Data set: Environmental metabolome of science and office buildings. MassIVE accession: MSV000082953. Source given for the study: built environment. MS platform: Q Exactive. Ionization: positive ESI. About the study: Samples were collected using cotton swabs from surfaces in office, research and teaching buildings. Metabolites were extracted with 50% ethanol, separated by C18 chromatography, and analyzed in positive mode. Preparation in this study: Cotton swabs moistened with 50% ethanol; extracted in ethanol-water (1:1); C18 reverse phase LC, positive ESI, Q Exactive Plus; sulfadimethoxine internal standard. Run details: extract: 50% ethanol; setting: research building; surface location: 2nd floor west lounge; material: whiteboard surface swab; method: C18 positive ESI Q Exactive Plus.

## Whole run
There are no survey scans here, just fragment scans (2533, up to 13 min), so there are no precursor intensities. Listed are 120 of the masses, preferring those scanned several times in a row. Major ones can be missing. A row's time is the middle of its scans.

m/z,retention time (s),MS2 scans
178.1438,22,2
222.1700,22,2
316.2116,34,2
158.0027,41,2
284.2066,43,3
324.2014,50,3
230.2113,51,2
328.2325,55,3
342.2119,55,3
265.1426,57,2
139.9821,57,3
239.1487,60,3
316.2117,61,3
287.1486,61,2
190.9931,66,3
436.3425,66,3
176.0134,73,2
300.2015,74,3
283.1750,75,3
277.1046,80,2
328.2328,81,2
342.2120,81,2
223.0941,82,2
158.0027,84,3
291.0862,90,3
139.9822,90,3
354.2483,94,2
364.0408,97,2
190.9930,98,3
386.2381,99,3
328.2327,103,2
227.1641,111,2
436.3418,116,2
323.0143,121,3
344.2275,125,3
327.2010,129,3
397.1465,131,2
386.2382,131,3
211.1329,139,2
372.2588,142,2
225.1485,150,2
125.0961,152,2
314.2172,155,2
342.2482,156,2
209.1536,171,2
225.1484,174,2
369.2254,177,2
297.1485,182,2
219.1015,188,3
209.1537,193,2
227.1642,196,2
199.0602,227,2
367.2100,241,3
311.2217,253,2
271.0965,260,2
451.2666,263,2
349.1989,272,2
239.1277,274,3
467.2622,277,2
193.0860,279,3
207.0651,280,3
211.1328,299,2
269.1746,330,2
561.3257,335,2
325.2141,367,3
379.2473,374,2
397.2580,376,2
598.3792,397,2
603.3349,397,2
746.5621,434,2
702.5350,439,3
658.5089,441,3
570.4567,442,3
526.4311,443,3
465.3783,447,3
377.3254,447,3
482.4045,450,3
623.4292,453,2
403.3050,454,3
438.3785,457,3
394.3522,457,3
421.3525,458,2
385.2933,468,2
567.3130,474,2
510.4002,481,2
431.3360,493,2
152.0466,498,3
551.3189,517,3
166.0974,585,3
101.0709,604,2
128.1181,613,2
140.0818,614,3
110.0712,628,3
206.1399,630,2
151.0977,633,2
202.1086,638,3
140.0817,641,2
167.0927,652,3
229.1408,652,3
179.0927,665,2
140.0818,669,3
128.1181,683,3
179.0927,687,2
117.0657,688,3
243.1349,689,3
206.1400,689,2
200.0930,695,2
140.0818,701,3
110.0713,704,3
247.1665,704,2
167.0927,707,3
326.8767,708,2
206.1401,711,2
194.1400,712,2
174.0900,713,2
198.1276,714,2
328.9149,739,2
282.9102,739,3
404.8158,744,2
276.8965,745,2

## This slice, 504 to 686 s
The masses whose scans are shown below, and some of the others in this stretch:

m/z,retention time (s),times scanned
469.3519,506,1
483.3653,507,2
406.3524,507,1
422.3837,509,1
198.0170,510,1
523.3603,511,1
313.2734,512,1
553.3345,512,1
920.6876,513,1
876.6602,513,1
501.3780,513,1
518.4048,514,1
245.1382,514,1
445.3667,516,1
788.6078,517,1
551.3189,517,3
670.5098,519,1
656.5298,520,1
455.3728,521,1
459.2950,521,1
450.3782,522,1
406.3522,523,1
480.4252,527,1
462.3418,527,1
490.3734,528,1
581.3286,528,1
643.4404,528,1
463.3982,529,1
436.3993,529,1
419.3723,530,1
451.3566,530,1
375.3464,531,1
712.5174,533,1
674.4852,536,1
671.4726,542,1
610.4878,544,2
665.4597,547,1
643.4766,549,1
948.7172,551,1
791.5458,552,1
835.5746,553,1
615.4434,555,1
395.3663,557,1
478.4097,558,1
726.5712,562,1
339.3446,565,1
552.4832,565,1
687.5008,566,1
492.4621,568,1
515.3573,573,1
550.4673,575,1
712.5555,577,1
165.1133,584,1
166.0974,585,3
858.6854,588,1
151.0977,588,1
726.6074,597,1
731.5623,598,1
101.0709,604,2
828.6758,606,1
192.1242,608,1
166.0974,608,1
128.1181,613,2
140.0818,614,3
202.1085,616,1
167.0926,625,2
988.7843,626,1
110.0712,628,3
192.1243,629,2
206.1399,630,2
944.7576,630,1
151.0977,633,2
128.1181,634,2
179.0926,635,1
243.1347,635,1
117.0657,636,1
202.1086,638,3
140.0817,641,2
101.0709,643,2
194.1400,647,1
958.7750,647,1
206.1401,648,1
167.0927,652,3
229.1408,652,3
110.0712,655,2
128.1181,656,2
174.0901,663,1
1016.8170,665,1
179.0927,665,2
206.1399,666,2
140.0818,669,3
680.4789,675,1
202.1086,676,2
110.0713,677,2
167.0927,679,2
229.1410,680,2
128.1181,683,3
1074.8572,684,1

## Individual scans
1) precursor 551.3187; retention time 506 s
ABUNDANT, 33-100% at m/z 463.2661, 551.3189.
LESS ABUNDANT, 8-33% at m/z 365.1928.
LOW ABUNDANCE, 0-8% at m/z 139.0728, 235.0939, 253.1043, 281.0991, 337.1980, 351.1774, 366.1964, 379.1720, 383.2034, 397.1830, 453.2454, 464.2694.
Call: Fragments: 463.2661 C24H40NaO7+, 453.2454 C22H38NaO8+, 365.1928 C18H30NaO6+, 351.1774 C17H28NaO6+. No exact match. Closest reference: Butyryl trihexyl citrate, CCCCCCOC(=O)CC(CC(=O)OCCCCCC)(OC(=O)CCC)C(=O)OCCCCCC ([M+Na]+ 537.3398), shifted by +13.9793 (+O -H2). 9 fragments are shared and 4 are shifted. So [M+Na]+ of C28H48O9. Suggests CH2 oxidized to a carbonyl. Treat the relationship as a lead only.

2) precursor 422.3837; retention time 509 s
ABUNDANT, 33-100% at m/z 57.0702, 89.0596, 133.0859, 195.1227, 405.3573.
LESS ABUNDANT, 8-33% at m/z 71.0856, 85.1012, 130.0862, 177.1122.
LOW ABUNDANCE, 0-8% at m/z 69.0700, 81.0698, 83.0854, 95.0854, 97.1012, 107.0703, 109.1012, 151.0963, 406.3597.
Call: Mass differences fit NH3 to 405.3573. Assigned product ions: 405.3573 C23H49O5+, 195.1227 C8H19O5+, 71.0856 C5H11+, 57.0702 C4H9+. [M+NH4]+ of C23H48O5; a weak lead is 2-[2-[2-(2-pentadecoxyethoxy)ethoxy]ethoxy]ethanol, CCCCCCCCCCCCCCCOCCOCCOCCOCCO or something close to it. Likely class: Organooxygen compounds.

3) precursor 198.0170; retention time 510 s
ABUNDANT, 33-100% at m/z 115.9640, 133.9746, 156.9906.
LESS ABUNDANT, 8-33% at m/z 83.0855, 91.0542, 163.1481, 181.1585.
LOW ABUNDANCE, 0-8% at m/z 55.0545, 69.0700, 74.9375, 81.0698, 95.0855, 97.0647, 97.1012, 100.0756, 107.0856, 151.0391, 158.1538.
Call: Not annotated.

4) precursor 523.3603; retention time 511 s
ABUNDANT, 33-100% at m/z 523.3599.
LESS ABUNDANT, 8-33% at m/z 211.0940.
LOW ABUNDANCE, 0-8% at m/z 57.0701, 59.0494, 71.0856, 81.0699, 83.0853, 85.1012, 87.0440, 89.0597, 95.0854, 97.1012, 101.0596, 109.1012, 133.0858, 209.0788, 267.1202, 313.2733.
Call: Best ion formula, uncertain: C28H52NaO7+.

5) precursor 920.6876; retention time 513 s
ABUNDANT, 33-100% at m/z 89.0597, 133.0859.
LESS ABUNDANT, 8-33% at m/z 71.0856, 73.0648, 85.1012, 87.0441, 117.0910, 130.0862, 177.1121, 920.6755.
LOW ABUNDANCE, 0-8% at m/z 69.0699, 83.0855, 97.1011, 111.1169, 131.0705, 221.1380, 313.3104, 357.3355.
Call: [M+NH4]+ of C46H94O16; a weak lead is CCCCCCCCCCCCCCCCOCCOCCOCCOCCOCCOCCOCCOCCOCCOCCOCCOCCOCCOCCOCCO or something close to it.
Candidates for C46H94O16 [M+NH4]+, with the chance of each:
- CCCCCCCCCCCCCCCCOCCOCCOCCOCCOCCOCCOCCOCCOCCOCCOCCOCCOCCOCCOCCO 0.37
- something else 0.63

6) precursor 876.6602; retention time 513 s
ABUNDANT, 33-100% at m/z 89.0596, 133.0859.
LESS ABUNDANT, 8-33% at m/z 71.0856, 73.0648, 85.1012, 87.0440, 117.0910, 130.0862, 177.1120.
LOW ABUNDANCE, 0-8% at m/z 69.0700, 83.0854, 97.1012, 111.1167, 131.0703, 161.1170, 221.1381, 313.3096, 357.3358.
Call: Fragment formulas: 133.0859 C6H13O3+, 89.0596 C4H9O2+. [M+NH4]+ of C44H90O15; a weak lead is CCCCCCCCCCCCCCCCOCCOCCOCCOCCOCCOCCOCCOCCOCCOCCOCCOCCOCCOCCO or something close to it.
Candidates for C44H90O15 [M+NH4]+, with the chance of each:
- CCCCCCCCCCCCCCCCOCCOCCOCCOCCOCCOCCOCCOCCOCCOCCOCCOCCOCCOCCO 0.43
- something else 0.57

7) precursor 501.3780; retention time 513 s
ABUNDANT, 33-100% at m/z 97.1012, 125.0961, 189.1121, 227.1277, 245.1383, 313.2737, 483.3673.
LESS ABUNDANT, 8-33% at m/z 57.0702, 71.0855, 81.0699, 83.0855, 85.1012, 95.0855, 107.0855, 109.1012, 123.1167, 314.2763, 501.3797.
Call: Mass differences fit H2O to 483.3673. Assigned ions: 313.2737 C19H37O3+, 227.1277 C12H19O4+. Best ion formula, uncertain: C28H53O7+.

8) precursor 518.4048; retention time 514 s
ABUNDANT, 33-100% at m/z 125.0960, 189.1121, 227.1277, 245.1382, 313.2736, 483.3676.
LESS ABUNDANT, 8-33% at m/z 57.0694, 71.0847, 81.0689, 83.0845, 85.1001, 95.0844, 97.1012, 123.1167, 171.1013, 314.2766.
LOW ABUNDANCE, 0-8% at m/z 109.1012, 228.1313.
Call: Mass differences fit H2O + NH3 to 483.3676. Fragments: 313.2736 C19H37O3+, 245.1382 C12H21O5+, 227.1277 C12H19O4+. Best ion formula, uncertain: C28H56NO7+.

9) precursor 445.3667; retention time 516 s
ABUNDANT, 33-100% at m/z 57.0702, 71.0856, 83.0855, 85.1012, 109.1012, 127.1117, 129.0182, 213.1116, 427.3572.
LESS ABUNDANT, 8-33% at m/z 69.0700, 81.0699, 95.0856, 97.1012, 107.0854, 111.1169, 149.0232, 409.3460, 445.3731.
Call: Mass differences fit H2O to 427.3572, 2 H2O to 409.3460. Assigned ions: 127.1117 C8H15O+, 83.0855 C6H11+, 57.0702 C4H9+. Likely formula C29H48O3 ([M+H]+, ion C29H49O3+).

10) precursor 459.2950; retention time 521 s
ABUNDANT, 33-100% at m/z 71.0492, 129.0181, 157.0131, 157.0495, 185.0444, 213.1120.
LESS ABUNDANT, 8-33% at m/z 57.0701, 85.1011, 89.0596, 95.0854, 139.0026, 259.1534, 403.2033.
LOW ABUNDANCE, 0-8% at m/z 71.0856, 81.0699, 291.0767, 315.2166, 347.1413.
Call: Likely formula C24H42O8 ([M+H]+, ion C24H43O8+).
Candidates for C24H42O8 [M+H]+, with the chance of each:
- 2-hydroxy-2-(2-octadecanoyloxy-2-oxoethyl)butanedioic acid, CCCCCCCCCCCCCCCCCC(=O)OC(=O)CC(O)(CC(=O)O)C(=O)O 0.20
- CCCCCCCCOC(=O)CC(O)(CC(=O)OC(C)=O)C(=O)OCCCCCCCC 0.13
- CCCCCCCCCCCCOC(=O)C(O)(CC(=O)O)CC(=O)OC(=O)CCCCC 0.10
- something else 0.57

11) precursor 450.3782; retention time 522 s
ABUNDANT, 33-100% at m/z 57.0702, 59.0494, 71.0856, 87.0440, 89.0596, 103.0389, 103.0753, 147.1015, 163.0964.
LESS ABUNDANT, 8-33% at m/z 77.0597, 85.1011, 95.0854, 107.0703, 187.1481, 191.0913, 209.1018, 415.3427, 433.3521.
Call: Assigned product ions: 163.0964 C7H15O4+, 147.1015 C7H15O3+, 103.0389 C4H7O3+, 87.0440 C4H7O2+, 71.0856 C5H11+, 59.0494 C3H7O+. Likely formula C24H48O6 ([M+NH4]+, ion C24H52NO6+).
Candidates for C24H48O6 [M+NH4]+, with the chance of each:
- 2-[2-[2-(2-hexadecoxyethoxy)ethoxy]ethoxy]acetic acid, CCCCCCCCCCCCCCCCOCCOCCOCCOCC(=O)O 0.28
- CCCCCCCCCCCCCCCCOC(=O)COCCOCCOCCO (in silico) 0.04
- something else 0.68

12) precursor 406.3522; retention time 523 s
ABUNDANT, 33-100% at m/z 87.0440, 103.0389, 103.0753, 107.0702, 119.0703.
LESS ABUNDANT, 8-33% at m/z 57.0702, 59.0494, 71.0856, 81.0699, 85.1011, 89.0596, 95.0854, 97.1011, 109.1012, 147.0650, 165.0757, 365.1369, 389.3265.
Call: Likely formula C22H44O5 ([M+NH4]+, ion C22H48NO5+).
Candidates for C22H44O5 [M+NH4]+, with the chance of each:
- 2-[2-(2-hexadecoxyethoxy)ethoxy]acetic acid, CCCCCCCCCCCCCCCCOCCOCCOCC(=O)O 0.12
- CCCCCCCCCCCCCCCCOC(=O)COCCOCCO (in silico) 0.05
- something else 0.83

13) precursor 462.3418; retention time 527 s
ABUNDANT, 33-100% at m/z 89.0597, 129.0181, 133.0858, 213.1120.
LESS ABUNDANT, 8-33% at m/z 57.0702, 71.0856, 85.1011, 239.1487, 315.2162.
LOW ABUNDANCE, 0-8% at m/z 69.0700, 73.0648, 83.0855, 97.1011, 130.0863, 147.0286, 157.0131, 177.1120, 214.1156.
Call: Peaks explained: 213.1120 C11H17O4+, 129.0181 C5H5O4+, 85.1011 C6H13+. Best ion formula, uncertain: C24H48NO7+.
Candidates for C24H44O7 [M+NH4]+, with the chance of each:
- Stearyl citrate, CCCCCCCCCCCCCCCCCCOC(=O)CC(O)(CC(=O)O)C(=O)O 0.21
- trihexyl 2-hydroxypropane-1,2,3-tricarboxylate, CCCCCCOC(=O)CC(O)(CC(=O)OCCCCCC)C(=O)OCCCCCC 0.05
- CCCCCCCCCOC(=O)CC(O)(CC(=O)OCCCCCCCCC)C(=O)O 0.04
- 3-decoxycarbonyl-3-hydroxy-5-octoxy-5-oxopentanoic acid, CCCCCCCCCCOC(=O)C(O)(CC(=O)O)CC(=O)OCCCCCCCC 0.04
- Citric acid, 2-stearyl ester, CCCCCCCCCCCCCCCCCCOC(=O)C(O)(CC(=O)O)CC(=O)O 0.04
- something else 0.62

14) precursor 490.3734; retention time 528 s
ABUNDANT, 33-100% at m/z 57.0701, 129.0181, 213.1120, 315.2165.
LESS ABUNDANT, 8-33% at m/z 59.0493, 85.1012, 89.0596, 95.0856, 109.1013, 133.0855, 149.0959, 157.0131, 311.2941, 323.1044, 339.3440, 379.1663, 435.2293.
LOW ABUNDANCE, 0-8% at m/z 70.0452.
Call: Best ion formula, uncertain: C26H52NO7+.
Candidates for C26H48O7 [M+NH4]+, with the chance of each:
- CCCCCCCCCCOC(=O)CC(O)(CC(=O)OCCCCCCCCCC)C(=O)O 0.08
- 3-dodecoxycarbonyl-3-hydroxy-5-octoxy-5-oxopentanoic acid, CCCCCCCCCCCCOC(=O)C(O)(CC(=O)O)CC(=O)OCCCCCCCC 0.05
- CCCCCCCCCCOC(=O)CC(O)(CC(=O)OCCCC)C(=O)OCCCCCC 0.03
- something else 0.84

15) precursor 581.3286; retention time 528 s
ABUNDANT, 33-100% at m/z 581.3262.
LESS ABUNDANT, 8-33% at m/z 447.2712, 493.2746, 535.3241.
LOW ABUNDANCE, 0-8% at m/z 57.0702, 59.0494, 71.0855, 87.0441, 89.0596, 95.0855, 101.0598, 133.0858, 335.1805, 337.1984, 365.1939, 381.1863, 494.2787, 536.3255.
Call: Mass differences fit CH2O2 to 535.3241. By mass alone: 101.0598 C5H9O2+, 89.0596 C4H9O2+, 87.0441 C4H7O2+, 71.0855 C5H11+, 59.0494 C3H7O+. Often a marker: 89.0596 (polyethylene glycol unit); isomers are possible.

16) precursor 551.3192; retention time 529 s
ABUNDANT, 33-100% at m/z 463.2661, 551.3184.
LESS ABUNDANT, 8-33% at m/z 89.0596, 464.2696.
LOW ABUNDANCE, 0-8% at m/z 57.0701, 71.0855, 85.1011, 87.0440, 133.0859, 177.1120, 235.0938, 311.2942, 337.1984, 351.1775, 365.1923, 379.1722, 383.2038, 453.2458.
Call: Best ion formula, uncertain: C28H48NaO9+.

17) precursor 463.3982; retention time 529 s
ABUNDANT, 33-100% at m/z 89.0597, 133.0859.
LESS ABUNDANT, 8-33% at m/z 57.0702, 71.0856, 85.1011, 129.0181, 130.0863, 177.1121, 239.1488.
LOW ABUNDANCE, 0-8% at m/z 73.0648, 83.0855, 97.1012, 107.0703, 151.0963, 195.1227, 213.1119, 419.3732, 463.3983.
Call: Likely formula C26H54O6 ([M+H]+, ion C26H55O6+).
Candidates for C26H54O6 [M+H]+, with the chance of each:
- 2-[2-[2-[2-(2-hexadecoxyethoxy)ethoxy]ethoxy]ethoxy]ethanol, CCCCCCCCCCCCCCCCOCCOCCOCCOCCOCCO 0.49
- something else 0.51

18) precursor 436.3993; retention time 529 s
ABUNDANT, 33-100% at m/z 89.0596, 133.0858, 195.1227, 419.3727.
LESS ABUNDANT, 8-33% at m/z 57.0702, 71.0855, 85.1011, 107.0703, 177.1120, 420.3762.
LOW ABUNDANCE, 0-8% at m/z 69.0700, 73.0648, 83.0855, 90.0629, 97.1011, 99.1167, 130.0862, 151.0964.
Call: Mass differences fit NH3 to 419.3727. Likely 2-[2-[2-(2-hexadecoxyethoxy)ethoxy]ethoxy]ethanol, CCCCCCCCCCCCCCCCOCCOCCOCCOCCO or a close isomer (C24H50O5, [M+NH4]+).

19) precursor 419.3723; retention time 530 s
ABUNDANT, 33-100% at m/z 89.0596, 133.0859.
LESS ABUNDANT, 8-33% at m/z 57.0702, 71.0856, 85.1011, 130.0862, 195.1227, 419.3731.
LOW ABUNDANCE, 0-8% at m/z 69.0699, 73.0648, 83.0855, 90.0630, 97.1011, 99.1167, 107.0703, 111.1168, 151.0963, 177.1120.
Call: Elutes with scan 18, and together they fit one molecule, C24H50O5, as [M+NH4]+ there and [M+H]+ here. That would make the ion C24H51O5+.

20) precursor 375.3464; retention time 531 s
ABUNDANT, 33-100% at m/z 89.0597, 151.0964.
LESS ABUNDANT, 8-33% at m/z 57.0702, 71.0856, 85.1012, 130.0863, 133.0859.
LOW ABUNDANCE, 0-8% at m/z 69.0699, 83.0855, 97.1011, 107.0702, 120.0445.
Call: [M+H]+ of C22H46O4; a weak lead is 1-[2-[2-(2-butoxyethoxy)ethoxy]ethoxy]dodecane, CCCCCCCCCCCCOCCOCCOCCOCCCC or something close to it.

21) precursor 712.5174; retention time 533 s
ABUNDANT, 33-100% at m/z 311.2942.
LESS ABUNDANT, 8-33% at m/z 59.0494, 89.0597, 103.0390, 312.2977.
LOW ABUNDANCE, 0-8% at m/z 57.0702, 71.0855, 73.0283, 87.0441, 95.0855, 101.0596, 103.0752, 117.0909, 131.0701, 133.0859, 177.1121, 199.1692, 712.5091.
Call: Likely CCCCCCCCCCCCCCCCCC(=O)OCCOCCOCCOCCOCCOCCOCCOCCOCC(=O)O or a close isomer (C36H70O12, [M+NH4]+).

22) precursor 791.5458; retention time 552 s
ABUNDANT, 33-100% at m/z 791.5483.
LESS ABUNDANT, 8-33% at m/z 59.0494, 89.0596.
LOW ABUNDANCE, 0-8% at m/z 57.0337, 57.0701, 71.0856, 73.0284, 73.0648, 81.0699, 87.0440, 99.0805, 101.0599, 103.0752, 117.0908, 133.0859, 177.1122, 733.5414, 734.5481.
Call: [M+Na]+ of C40H80O13; a weak lead is CCCCCCCCCCCCCCCCCCOCCOCCOCCOCCOCCOCCOCCOCCOCCOCCOCC(=O)O or something close to it. This ion alone may not settle the call.

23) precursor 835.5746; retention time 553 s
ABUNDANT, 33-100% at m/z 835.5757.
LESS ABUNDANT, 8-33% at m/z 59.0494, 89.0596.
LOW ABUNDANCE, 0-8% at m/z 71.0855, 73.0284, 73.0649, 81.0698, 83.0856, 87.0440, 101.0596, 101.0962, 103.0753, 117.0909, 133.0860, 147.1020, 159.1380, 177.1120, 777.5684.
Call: Likely formula C42H84O14 ([M+Na]+, ion C42H84NaO14+). This ion alone may not settle the call.

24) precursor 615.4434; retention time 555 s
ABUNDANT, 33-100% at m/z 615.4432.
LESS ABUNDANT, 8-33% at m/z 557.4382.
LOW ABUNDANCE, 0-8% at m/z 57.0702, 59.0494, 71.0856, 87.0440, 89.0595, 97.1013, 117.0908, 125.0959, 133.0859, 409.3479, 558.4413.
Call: [M+Na]+ of C32H64O9; a weak lead is CCCCCCCCCCCCCCCCCCOCCOCCOCCOCCOCCOCCOCC(=O)O or something close to it. This ion alone may not settle the call.

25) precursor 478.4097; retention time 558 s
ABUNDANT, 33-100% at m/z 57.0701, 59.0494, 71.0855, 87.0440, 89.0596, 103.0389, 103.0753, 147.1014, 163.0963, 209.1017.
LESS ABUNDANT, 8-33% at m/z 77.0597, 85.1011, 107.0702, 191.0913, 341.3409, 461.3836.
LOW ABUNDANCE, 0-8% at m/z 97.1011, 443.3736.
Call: Likely formula C26H52O6 ([M+NH4]+, ion C26H56NO6+).
Candidates for C26H52O6 [M+NH4]+, with the chance of each:
- 2-[2-[2-(2-octadecoxyethoxy)ethoxy]ethoxy]acetic acid, CCCCCCCCCCCCCCCCCCOCCOCCOCCOCC(=O)O 0.23
- something else 0.77

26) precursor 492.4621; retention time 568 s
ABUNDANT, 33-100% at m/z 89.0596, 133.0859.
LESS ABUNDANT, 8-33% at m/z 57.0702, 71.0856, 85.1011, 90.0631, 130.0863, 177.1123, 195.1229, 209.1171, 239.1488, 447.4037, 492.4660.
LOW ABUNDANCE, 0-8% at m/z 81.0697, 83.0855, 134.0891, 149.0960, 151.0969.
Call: Mass differences fit C2H7N to 447.4037. [M+NH4]+ of C28H58O5; a weak lead is 2-[2-[2-(2-icosoxyethoxy)ethoxy]ethoxy]ethanol, CCCCCCCCCCCCCCCCCCCCOCCOCCOCCOCCO or something close to it.
Candidates for C28H58O5 [M+NH4]+, with the chance of each:
- 2-[2-[2-(2-icosoxyethoxy)ethoxy]ethoxy]ethanol, CCCCCCCCCCCCCCCCCCCCOCCOCCOCCOCCO 0.41
- something else 0.59

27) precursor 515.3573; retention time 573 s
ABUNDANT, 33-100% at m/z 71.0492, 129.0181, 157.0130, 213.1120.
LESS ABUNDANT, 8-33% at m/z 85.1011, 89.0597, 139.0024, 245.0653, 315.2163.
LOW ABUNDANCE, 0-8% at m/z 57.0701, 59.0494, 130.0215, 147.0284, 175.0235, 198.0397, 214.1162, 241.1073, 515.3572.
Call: C28H50O8, seen as [M+H]+. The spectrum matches Butyryl trihexyl citrate, CCCCCCOC(=O)CC(CC(=O)OCCCCCC)(OC(=O)CCC)C(=O)OCCCCCC (MSI level 2).

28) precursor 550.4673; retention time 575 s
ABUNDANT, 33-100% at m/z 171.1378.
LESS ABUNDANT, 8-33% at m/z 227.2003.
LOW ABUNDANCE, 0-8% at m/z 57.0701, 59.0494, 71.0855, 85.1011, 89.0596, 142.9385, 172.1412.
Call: By mass alone: 171.1378 C10H19O2+, 89.0596 C4H9O2+, 71.0855 C5H11+, 57.0701 C4H9+. Ranked ion formulas (unconfirmed): C30H64NO7+ 0.88.

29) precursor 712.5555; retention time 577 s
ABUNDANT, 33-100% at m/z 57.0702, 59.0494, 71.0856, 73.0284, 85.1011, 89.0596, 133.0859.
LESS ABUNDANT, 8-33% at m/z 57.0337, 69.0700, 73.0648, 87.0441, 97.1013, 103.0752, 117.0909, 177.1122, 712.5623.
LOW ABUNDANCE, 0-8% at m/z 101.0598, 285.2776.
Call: Likely formula C37H74O11 ([M+NH4]+, ion C37H78NO11+).
Candidates for C37H74O11 [M+NH4]+, with the chance of each:
- CCCCCCCCCCCCCCCCCCOCCOCCOCCOCCOCCOCCOCCOCCOCCC(=O)O 0.11
- something else 0.89

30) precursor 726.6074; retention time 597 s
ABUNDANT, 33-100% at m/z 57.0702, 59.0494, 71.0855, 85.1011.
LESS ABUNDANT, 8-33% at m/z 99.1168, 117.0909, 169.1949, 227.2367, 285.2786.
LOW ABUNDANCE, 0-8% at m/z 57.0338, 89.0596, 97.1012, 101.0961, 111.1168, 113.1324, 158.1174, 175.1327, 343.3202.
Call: Likely formula C39H80O10 ([M+NH4]+, ion C39H84NO10+). Likely class: Organooxygen compounds.
Candidates for C39H80O10 [M+NH4]+, with the chance of each:
- CCCCCCCCCCCCOCC(C)OCC(C)OCC(C)OCC(C)OCC(C)OCC(C)OCC(C)OCC(C)OCC(C)O (in silico) 0.13
- CCCCCCCCCCCCOC(C)COC(C)COC(C)COC(C)COC(C)COC(C)COC(C)COC(C)COC(C)CO 0.10
- something else 0.77

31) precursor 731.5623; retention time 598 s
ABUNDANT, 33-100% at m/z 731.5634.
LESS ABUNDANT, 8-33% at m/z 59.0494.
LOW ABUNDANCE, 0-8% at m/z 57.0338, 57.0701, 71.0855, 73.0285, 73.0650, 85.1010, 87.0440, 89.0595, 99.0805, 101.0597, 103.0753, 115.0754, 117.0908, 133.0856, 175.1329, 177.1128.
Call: Comes out with scan 30, and the two masses fit one molecule, C39H80O10, as [M+NH4]+ there and [M+Na]+ here. That would make the ion C39H80NaO10+.

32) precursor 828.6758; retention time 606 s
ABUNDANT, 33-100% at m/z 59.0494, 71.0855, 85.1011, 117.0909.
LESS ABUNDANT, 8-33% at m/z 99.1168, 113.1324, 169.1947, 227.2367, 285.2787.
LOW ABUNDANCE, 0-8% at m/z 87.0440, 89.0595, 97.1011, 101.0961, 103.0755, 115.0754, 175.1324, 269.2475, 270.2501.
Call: By mass alone: 117.0909 C6H13O2+, 99.1168 C7H15+, 85.1011 C6H13+, 71.0855 C5H11+, 59.0494 C3H7O+.

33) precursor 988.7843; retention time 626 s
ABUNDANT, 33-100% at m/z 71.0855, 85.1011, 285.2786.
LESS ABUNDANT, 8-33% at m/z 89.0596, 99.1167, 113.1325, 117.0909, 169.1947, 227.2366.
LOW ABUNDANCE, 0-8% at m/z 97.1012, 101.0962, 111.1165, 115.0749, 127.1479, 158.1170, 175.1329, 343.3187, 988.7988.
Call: By mass alone: 169.1947 C12H25+, 117.0909 C6H13O2+, 99.1167 C7H15+, 85.1011 C6H13+, 71.0855 C5H11+.

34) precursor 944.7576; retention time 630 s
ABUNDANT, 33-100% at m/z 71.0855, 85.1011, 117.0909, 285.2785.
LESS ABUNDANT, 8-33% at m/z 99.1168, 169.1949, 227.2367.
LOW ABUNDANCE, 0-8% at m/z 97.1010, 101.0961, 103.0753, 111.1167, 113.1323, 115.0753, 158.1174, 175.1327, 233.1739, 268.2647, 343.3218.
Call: By mass alone: 169.1949 C12H25+, 117.0909 C6H13O2+, 99.1168 C7H15+, 85.1011 C6H13+, 71.0855 C5H11+.

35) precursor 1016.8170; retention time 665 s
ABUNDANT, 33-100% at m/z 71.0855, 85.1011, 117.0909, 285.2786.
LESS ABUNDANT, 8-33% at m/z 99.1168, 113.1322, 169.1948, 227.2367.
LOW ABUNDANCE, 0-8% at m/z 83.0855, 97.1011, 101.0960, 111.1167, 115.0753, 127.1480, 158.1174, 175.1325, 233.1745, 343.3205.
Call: By mass alone: 169.1948 C12H25+, 117.0909 C6H13O2+, 99.1168 C7H15+, 85.1011 C6H13+, 71.0855 C5H11+.

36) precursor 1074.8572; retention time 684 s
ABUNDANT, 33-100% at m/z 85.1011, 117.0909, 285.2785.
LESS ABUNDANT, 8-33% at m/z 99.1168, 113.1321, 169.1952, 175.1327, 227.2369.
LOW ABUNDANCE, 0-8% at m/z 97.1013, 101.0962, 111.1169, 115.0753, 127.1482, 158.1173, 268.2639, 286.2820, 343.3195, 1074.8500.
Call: By mass alone: 169.1952 C12H25+, 117.0909 C6H13O2+, 113.1321 C8H17+, 99.1168 C7H15+, 85.1011 C6H13+.

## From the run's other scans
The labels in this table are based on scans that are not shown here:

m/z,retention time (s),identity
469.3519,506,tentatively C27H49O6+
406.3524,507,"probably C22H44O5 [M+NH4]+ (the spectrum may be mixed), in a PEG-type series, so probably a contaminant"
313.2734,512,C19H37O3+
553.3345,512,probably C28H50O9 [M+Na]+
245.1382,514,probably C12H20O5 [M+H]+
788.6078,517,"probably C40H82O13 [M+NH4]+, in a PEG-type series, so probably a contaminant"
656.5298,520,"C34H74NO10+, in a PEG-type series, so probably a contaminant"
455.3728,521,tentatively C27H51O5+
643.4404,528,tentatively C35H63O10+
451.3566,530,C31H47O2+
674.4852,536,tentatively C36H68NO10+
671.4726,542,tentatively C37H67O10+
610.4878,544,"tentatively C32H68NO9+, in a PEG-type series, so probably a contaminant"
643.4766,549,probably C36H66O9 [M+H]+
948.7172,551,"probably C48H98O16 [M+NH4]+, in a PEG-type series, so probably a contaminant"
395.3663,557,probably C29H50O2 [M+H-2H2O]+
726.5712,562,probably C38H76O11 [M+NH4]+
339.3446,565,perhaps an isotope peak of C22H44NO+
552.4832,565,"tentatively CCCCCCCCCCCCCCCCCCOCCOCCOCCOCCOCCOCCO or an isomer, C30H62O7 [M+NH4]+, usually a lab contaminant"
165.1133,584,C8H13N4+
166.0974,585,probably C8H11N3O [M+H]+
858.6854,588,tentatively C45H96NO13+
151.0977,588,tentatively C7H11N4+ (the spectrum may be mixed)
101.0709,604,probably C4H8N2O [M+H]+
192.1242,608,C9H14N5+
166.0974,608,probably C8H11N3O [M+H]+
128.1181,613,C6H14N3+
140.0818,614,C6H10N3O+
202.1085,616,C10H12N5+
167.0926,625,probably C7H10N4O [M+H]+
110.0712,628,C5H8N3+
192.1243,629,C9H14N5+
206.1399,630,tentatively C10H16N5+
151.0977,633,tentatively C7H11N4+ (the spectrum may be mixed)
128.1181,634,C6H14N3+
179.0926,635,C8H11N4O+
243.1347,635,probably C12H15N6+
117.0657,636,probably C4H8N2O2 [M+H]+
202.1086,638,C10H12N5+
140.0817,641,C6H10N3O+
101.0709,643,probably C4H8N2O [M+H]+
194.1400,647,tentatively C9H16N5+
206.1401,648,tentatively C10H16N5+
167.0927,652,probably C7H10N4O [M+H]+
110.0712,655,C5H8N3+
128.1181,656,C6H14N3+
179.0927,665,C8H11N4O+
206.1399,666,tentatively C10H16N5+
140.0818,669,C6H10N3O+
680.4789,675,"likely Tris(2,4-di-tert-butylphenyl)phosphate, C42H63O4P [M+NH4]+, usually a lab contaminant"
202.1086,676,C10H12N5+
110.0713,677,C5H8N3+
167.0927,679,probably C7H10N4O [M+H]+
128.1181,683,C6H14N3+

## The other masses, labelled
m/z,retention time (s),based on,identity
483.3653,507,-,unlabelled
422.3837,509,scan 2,"tentatively 2-[2-[2-(2-pentadecoxyethoxy)ethoxy]ethoxy]ethanol or an isomer, C23H48O5 [M+NH4]+, usually a lab contaminant"
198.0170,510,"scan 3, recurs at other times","unlabelled (perhaps background, or a peak's tail)"
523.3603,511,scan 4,tentatively C28H52NaO7+
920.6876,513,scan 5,"tentatively CCCCCCCCCCCCCCCCOCCOCCOCCOCCOCCOCCOCCOCCOCCOCCOCCOCCOCCOCCOCCO or an isomer, C46H94O16 [M+NH4]+, usually a lab contaminant"
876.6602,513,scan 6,"tentatively CCCCCCCCCCCCCCCCOCCOCCOCCOCCOCCOCCOCCOCCOCCOCCOCCOCCOCCOCCO or an isomer, C44H90O15 [M+NH4]+, usually a lab contaminant"
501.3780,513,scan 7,tentatively C28H53O7+
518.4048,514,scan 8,tentatively C28H56NO7+
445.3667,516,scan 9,probably C29H48O3 [M+H]+
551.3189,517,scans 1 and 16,probably C28H48O9 [M+Na]+
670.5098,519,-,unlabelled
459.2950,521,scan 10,probably C24H42O8 [M+H]+
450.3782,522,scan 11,"probably C24H48O6 [M+NH4]+, in a PEG-type series, so probably a contaminant"
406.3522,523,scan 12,"probably C22H44O5 [M+NH4]+, in a PEG-type series, so probably a contaminant"
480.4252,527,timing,probably [M+NH4]+ of the molecule that gives 463.3982 (C26H54O6)
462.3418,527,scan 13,tentatively C24H48NO7+
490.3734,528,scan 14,tentatively C26H52NO7+
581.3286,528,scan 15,unlabelled
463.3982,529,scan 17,probably C26H54O6 [M+H]+
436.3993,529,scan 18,"likely 2-[2-[2-(2-hexadecoxyethoxy)ethoxy]ethoxy]ethanol or an isomer, C24H50O5 [M+NH4]+, usually a lab contaminant"
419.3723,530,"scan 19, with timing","probably [M+H]+ of the molecule that gives 436.3993 (C24H50O5), usually a lab contaminant"
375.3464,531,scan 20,"tentatively 1-[2-[2-(2-butoxyethoxy)ethoxy]ethoxy]dodecane or an isomer, C22H46O4 [M+H]+, usually a lab contaminant"
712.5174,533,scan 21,"likely CCCCCCCCCCCCCCCCCC(=O)OCCOCCOCCOCCOCCOCCOCCOCCOCC(=O)O or an isomer, C36H70O12 [M+NH4]+, usually a lab contaminant"
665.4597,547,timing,probably [M+Na]+ of the molecule that gives 643.4766 (C36H66O9)
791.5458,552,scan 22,"tentatively CCCCCCCCCCCCCCCCCCOCCOCCOCCOCCOCCOCCOCCOCCOCCOCCOCC(=O)O or an isomer, C40H80O13 [M+Na]+, usually a lab contaminant"
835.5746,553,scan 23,probably C42H84O14 [M+Na]+
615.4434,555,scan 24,"tentatively CCCCCCCCCCCCCCCCCCOCCOCCOCCOCCOCCOCCOCC(=O)O or an isomer, C32H64O9 [M+Na]+, usually a lab contaminant"
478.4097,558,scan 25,"probably C26H52O6 [M+NH4]+, in a PEG-type series, so probably a contaminant"
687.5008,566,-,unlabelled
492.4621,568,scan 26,"tentatively 2-[2-[2-(2-icosoxyethoxy)ethoxy]ethoxy]ethanol or an isomer, C28H58O5 [M+NH4]+, usually a lab contaminant"
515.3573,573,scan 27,"putatively Butyryl trihexyl citrate, C28H50O8 [M+H]+, usually a lab contaminant"
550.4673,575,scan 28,unlabelled
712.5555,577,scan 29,probably C37H74O11 [M+NH4]+
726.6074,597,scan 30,probably C39H80O10 [M+NH4]+
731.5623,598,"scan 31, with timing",probably [M+Na]+ of the molecule that gives 726.6074 (C39H80O10)
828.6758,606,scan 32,unlabelled
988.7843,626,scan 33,unlabelled
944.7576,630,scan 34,unlabelled
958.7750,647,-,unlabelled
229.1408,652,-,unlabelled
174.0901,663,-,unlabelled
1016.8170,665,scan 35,unlabelled
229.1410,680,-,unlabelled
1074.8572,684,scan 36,unlabelled

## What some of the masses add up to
- At 529 s, 2 masses probably come from one molecule, C26H54O6: 463.3982 [M+H]+ and 480.4252 [M+NH4]+.
- At 529 s, 2 masses probably come from one molecule, likely 2-[2-[2-(2-hexadecoxyethoxy)ethoxy]ethoxy]ethanol or an isomer (C24H50O5), usually a lab contaminant: 436.3993 [M+NH4]+ and 419.3723 [M+H]+.
- At 549 s, 2 masses probably come from one molecule, C36H66O9: 643.4766 [M+H]+ and 665.4597 [M+Na]+.
- At 597 s, 2 masses probably come from one molecule, C39H80O10: 726.6074 [M+NH4]+ and 731.5623 [M+Na]+.